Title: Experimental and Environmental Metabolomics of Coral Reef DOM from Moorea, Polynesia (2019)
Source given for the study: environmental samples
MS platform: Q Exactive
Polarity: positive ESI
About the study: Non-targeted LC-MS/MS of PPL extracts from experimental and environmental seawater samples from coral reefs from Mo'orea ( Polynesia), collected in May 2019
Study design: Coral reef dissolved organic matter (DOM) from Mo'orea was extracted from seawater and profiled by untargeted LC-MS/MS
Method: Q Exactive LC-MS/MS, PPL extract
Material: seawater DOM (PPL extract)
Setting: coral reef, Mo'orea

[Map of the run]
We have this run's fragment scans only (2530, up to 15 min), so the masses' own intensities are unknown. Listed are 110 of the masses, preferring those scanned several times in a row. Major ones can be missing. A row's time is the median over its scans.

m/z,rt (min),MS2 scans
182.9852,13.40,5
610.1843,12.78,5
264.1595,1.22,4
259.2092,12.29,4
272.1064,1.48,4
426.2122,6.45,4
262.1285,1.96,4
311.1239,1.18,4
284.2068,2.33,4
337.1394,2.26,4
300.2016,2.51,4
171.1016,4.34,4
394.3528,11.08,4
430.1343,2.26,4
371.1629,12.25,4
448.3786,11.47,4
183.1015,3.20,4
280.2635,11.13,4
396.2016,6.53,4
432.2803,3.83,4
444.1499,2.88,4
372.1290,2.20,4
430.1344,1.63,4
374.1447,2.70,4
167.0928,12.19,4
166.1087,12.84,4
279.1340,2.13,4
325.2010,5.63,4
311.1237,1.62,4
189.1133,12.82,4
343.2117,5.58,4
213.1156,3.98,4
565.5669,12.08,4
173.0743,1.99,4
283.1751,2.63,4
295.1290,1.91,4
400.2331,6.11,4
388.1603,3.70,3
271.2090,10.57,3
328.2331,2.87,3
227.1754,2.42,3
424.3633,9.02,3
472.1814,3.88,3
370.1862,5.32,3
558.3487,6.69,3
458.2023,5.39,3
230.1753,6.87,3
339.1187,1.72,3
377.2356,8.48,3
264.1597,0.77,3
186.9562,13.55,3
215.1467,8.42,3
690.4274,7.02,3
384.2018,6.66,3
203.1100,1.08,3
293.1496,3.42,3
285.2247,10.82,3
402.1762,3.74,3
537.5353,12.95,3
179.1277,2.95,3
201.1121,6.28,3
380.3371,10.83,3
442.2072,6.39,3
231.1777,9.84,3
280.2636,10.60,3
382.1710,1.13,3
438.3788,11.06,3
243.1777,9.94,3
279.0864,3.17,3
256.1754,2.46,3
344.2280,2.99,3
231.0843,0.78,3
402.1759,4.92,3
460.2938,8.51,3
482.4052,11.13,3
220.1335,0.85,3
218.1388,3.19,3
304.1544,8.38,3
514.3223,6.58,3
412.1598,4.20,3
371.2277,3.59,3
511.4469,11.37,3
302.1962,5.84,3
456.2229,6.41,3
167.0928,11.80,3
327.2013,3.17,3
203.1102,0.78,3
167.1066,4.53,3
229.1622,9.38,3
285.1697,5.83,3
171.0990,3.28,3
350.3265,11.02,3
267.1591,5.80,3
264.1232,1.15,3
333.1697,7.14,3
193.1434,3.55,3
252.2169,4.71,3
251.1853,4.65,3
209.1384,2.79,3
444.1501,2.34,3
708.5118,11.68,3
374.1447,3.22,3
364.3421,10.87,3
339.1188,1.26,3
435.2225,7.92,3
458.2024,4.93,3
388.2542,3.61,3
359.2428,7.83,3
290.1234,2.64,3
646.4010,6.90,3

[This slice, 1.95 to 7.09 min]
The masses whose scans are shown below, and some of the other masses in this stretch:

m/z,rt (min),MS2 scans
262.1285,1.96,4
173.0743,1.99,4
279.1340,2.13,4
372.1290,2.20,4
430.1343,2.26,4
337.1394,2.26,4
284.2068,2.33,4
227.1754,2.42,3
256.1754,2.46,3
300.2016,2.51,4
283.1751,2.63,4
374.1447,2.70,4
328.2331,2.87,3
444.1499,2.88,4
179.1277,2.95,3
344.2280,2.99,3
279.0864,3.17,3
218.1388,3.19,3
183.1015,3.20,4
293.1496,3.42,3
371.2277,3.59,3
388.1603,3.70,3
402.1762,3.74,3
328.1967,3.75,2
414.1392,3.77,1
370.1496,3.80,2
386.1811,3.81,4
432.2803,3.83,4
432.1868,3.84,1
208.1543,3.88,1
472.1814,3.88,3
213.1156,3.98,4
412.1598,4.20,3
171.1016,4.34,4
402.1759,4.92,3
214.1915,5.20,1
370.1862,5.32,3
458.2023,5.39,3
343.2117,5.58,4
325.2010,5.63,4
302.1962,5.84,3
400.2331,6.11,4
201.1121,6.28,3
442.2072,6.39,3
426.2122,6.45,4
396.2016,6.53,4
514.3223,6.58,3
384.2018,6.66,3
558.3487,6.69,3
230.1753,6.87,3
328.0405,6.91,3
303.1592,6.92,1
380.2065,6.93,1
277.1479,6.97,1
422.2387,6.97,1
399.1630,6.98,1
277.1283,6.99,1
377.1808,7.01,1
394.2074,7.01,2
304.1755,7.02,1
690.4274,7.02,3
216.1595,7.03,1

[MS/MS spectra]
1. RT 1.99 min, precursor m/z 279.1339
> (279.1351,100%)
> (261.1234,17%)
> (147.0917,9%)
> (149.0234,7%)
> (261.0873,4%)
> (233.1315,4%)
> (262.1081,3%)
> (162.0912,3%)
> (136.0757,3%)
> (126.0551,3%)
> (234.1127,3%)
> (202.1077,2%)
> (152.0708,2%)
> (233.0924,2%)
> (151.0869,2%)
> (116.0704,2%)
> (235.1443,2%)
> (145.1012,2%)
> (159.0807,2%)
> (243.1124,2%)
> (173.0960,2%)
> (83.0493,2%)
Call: The ion is C14H19N2O4+. Confidence 0.94.

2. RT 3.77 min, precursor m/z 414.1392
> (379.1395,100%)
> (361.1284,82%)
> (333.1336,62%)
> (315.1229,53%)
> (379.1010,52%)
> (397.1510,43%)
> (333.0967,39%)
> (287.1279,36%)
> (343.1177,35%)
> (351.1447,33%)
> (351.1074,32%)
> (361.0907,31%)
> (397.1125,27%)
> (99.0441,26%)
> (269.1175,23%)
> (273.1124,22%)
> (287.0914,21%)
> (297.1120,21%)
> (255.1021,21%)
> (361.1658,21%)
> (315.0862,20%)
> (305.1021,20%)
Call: Neutral losses: NH3 to 397.1125. Likely formula C18H20O10 ([M+NH4]+, ion C18H24NO10+). Confidence 0.91.

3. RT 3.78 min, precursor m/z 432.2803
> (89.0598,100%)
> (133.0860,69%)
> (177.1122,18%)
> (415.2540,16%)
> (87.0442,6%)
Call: Neutral losses: NH3 to 415.2540. [M+NH4]+ of C18H38O10, probably Nonaethylene glycol, OCCOCCOCCOCCOCCOCCOCCOCCOCCO. Confidence 0.88. Likely class: Organooxygen compounds.
Candidates for C18H38O10 [M+NH4]+, with the chance of each:
  Nonaethylene glycol, OCCOCCOCCOCCOCCOCCOCCOCCOCCO 88%
  something else 12%

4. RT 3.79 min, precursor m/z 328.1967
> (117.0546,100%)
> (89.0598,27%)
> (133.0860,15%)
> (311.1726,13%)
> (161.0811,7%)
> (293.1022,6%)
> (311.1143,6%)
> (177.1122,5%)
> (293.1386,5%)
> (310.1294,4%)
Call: [M+NH4]+ of C13H26O8; a weak lead is COC(=O)COCCOCCOCCOCCOCCO or something close to it. Confidence 0.52.
Candidates for C13H26O8 [M+NH4]+, with the chance of each:
  COC(=O)COCCOCCOCCOCCOCCO 24%
  something else 76%

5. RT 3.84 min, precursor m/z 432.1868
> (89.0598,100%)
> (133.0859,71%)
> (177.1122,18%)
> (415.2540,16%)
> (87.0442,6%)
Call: Tentative composition C19H30NO10+. Confidence 0.81.

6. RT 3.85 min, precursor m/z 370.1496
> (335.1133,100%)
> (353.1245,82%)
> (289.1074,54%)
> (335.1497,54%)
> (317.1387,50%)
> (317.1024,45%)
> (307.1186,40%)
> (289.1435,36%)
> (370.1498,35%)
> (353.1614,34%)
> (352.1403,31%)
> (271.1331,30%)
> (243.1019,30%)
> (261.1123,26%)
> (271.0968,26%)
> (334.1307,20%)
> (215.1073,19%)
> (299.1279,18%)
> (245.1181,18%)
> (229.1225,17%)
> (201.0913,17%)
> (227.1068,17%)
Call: Neutral losses: H2O to 352.1403, H2O + NH3 to 335.1133. Likely formula C17H20O8 ([M+NH4]+, ion C17H24NO8+). Confidence 0.88.

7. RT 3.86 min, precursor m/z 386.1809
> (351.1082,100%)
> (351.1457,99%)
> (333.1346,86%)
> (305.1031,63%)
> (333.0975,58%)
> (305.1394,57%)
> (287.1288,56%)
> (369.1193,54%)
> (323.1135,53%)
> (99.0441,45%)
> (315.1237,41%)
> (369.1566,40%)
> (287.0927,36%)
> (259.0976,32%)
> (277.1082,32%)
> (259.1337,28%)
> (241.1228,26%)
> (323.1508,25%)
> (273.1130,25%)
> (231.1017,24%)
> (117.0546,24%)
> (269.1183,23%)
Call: Likely formula C18H24O8 ([M+NH4]+, ion C18H28NO8+).

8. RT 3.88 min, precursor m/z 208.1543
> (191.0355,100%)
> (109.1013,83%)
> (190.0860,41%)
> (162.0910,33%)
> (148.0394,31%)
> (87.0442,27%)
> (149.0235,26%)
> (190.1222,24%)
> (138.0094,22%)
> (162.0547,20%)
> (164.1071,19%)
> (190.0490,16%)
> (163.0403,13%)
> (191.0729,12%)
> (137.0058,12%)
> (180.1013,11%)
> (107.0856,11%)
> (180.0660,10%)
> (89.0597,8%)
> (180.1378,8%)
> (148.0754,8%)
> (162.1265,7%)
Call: Tentative composition C9H22NO4+. The call may need more than this one scan. Some main peaks are unassigned, so the spectrum may be mixed.

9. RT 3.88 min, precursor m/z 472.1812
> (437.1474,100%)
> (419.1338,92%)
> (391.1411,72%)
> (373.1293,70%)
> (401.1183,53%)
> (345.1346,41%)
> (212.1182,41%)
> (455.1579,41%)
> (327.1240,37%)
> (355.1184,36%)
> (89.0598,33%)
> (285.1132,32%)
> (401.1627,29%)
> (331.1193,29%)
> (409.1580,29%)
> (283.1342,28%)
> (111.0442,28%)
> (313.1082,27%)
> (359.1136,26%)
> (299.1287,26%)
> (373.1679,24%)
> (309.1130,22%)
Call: The ion is C21H30NO11+. Confidence 1.00.

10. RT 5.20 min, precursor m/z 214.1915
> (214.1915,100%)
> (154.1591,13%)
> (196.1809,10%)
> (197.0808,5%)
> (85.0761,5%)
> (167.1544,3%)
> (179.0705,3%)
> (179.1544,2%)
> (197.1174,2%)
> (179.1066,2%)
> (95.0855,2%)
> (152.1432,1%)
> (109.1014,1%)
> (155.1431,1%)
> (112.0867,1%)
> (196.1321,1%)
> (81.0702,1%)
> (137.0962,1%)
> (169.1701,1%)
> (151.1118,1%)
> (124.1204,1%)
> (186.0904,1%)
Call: Neutral losses: H2O to 196.1809, H2O + NH3 to 179.1544. Likely formula C11H23N3O ([M+H]+, ion C11H24N3O+). Confidence 0.84.

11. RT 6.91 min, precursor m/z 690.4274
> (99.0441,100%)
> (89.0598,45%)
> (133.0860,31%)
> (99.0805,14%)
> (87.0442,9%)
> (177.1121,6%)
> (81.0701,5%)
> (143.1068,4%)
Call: Likely formula C31H60O15 ([M+NH4]+, ion C31H64NO15+). Confidence 0.99.
Candidates for C31H60O15 [M+NH4]+, with the chance of each:
  C#CCOCCOCCOCCOCCOCCOCCOCCOCCOCCOCCOCCOCCOCCOCCO 19%
  C=CC(=O)OCCOCCOCCOCCOCCOCCOCCOCCOCCOCCOCCOCCOCCOCC 6%
  something else 75%

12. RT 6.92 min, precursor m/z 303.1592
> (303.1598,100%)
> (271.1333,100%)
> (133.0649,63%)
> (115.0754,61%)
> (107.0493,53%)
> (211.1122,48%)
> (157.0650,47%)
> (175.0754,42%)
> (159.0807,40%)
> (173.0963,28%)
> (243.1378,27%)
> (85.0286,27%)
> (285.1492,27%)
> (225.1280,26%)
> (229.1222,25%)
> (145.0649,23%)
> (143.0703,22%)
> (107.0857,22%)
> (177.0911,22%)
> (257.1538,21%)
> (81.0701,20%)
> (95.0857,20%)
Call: The ion is C18H23O4+. Confidence 0.99.

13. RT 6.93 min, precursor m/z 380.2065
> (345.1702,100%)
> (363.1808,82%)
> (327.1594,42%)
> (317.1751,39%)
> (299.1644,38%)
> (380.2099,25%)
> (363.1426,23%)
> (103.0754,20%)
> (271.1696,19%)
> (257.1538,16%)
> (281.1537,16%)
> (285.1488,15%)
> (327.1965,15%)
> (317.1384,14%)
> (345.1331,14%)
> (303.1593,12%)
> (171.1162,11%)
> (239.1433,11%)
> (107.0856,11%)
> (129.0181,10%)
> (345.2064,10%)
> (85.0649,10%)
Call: Likely formula C20H26O6 ([M+NH4]+, ion C20H30NO6+). Confidence 0.97.

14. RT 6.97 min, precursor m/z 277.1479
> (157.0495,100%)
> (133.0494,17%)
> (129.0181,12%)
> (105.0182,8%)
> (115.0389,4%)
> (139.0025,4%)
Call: Likely formula C12H18O6 ([M+NH4]+, ion C12H22NO6+). The selected precursor is its M+1 isotope peak. Confidence 0.88.

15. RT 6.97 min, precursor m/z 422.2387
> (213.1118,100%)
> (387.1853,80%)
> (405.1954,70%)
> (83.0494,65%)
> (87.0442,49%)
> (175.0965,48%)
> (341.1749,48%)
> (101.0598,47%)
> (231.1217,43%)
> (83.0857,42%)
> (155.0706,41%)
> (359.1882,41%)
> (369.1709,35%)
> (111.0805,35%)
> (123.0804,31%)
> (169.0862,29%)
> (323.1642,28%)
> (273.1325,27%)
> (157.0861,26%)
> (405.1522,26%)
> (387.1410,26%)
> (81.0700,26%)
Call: Likely formula C19H32O9 ([M+NH4]+, ion C19H36NO9+). This scan alone may not settle the call. Confidence 0.90.

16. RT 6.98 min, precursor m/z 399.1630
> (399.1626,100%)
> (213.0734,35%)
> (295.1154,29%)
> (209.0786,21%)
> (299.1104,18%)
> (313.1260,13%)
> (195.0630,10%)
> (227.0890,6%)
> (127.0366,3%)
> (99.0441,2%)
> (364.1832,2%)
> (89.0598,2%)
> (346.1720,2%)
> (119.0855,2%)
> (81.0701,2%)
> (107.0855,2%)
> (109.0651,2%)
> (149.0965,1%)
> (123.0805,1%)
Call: Likely formula C17H28O9 ([M+Na]+, ion C17H28NaO9+). Confidence 0.97.
Candidates for C17H28O9 [M+Na]+, with the chance of each:
  COC(=O)CC(C)OC(=O)CC(C)OC(=O)CC(C)OC(=O)CC(C)O (in silico) 15%
  something else 85%

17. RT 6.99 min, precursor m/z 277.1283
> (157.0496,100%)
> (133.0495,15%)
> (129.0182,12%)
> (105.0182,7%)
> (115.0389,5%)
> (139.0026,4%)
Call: Triethyl citrate, C12H20O7, [M+H]+, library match (level 2). SMILES O=C(CC(O)(CC(=O)OCC)C(=O)OCC)OCC Regioisomers cannot be ruled out by MS2.

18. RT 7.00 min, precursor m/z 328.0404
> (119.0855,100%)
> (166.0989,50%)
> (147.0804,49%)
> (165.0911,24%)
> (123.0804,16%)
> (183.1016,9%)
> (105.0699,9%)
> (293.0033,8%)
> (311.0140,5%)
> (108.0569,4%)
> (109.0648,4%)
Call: Fragments with one fitting formula: 123.0804 C8H11O+, 119.0855 C9H11+, 105.0699 C8H9+. Tentative formulas, best first: C14H15ClNO4S+, score 0.44. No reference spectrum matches.

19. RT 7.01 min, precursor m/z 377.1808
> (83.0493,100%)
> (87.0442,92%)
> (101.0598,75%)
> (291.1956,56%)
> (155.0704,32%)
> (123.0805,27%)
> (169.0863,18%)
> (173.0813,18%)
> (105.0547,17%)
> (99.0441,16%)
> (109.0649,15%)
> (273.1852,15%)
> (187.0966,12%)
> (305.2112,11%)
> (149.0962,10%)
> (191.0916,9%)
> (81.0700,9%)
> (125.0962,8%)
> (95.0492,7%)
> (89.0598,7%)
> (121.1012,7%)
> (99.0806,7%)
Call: Comes out with scan 16, and the two masses fit one molecule, C17H28O9, as [M+Na]+ there and [M+H]+ here. That would make the ion C17H29O9+.

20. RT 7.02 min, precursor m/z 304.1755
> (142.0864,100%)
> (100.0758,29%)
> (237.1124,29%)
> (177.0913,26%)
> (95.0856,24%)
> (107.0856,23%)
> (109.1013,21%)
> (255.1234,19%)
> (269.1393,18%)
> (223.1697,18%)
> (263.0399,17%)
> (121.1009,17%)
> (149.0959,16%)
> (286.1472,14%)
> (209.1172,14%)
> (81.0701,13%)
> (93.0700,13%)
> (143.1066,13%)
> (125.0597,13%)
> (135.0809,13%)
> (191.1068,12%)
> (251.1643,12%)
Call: The ion is C14H26NO6+. Confidence 1.00.

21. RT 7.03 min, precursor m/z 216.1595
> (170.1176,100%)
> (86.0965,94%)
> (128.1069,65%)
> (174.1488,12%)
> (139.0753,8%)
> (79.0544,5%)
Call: [M+H]+ of C11H21NO3: Ethyl 3-(N-butylacetamido)propionate, CCCCN(CCC(=O)OCC)C(C)=O. Confidence 0.96.
Candidates for C11H21NO3 [M+H]+, with the chance of each:
  Ethyl 3-(N-butylacetamido)propionate, CCCCN(CCC(=O)OCC)C(C)=O 96%
  something else 4%

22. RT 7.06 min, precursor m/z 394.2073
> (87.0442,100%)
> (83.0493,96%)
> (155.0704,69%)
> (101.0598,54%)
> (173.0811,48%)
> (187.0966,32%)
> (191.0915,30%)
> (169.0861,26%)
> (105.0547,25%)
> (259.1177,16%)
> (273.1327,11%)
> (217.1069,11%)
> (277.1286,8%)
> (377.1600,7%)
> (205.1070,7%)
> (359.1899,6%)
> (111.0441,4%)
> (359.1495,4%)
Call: Elutes with scan 16, and the two masses fit one molecule, C17H28O9, as [M+Na]+ there and [M+NH4]+ here. The ion is then C17H32NO9+.
Candidates for C17H28O9 [M+NH4]+, with the chance of each:
  CCC(O)CC(=O)OC(C)CC(=O)OC(C)CC(=O)OC(C)CC(=O)O (in silico) 9%
  COC(=O)CC(C)OC(=O)CC(C)OC(=O)CC(C)OC(=O)CC(C)O (in silico) 3%
  something else 88%

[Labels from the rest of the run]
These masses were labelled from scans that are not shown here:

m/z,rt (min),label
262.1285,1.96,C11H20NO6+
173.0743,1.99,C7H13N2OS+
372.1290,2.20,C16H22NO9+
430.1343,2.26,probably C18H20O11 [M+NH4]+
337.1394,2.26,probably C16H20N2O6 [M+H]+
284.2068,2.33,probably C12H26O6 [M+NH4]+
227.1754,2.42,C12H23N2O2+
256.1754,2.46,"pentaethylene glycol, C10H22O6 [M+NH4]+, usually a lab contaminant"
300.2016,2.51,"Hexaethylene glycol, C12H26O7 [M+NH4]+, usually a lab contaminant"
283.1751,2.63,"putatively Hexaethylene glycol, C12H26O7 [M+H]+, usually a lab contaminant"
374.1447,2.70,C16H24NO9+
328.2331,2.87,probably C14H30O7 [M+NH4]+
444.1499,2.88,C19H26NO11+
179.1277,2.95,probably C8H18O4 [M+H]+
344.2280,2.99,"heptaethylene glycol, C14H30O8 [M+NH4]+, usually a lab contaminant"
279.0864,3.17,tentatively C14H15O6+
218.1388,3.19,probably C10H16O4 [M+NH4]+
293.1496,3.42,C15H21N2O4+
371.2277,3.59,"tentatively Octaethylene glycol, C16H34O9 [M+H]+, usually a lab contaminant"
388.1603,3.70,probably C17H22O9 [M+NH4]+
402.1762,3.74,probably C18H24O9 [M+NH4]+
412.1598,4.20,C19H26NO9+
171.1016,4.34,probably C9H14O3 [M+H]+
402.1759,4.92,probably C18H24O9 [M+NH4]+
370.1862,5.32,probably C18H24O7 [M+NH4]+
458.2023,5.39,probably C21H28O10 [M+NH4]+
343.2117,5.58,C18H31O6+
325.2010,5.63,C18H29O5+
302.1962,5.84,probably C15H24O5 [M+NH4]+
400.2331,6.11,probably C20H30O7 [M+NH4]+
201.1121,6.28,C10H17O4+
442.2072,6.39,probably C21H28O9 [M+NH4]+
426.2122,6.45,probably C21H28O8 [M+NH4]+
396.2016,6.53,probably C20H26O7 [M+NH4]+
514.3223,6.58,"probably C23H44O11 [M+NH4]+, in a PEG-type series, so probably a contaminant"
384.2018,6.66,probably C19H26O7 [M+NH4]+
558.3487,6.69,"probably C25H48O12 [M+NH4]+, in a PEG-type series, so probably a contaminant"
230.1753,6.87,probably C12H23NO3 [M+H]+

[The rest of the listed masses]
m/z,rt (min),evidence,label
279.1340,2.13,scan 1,C14H19N2O4+
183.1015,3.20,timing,probably [M+H-H2O]+ of the molecule that gives 218.1388 (C10H16O4)
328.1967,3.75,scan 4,"tentatively COC(=O)COCCOCCOCCOCCOCCO or an isomer, C13H26O8 [M+NH4]+, usually a lab contaminant"
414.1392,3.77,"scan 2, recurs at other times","probably C18H20O10 [M+NH4]+ (perhaps background, or a peak's tail)"
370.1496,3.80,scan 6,probably C17H20O8 [M+NH4]+
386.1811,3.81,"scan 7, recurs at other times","probably C18H24O8 [M+NH4]+ (perhaps background, or a peak's tail)"
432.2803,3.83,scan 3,"likely Nonaethylene glycol, C18H38O10 [M+NH4]+, usually a lab contaminant"
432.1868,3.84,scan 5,tentatively C19H30NO10+
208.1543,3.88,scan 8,tentatively C9H22NO4+ (the spectrum may be mixed)
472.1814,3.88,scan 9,C21H30NO11+
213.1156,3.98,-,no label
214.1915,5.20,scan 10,probably C11H23N3O [M+H]+
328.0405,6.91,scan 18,no label
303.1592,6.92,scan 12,C18H23O4+
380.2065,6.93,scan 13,probably C20H26O6 [M+NH4]+
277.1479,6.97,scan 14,perhaps an isotope peak of C12H22NO6+
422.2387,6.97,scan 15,probably C19H32O9 [M+NH4]+
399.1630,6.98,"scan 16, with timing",probably [M+Na]+ of the molecule that gives 377.1808 (C17H28O9)
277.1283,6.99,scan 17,"putatively Triethyl citrate, C12H20O7 [M+H]+, usually a lab contaminant"
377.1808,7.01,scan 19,probably C17H28O9 [M+H]+
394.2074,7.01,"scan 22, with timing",probably [M+NH4]+ of the molecule that gives 377.1808 (C17H28O9)
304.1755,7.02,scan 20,C14H26NO6+
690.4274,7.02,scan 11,"probably C31H60O15 [M+NH4]+, in a PEG-type series, so probably a contaminant"
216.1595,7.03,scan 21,"Ethyl 3-(N-butylacetamido)propionate, C11H21NO3 [M+H]+"

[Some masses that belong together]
- At 3.19 min, 2 masses probably come from one molecule, C10H16O4: 218.1388 [M+NH4]+ and 183.1015 [M+H-H2O]+.
- At 7.01 min, 3 masses probably come from one molecule, C17H28O9: 377.1808 [M+H]+, 399.1630 [M+Na]+ and 394.2074 [M+NH4]+.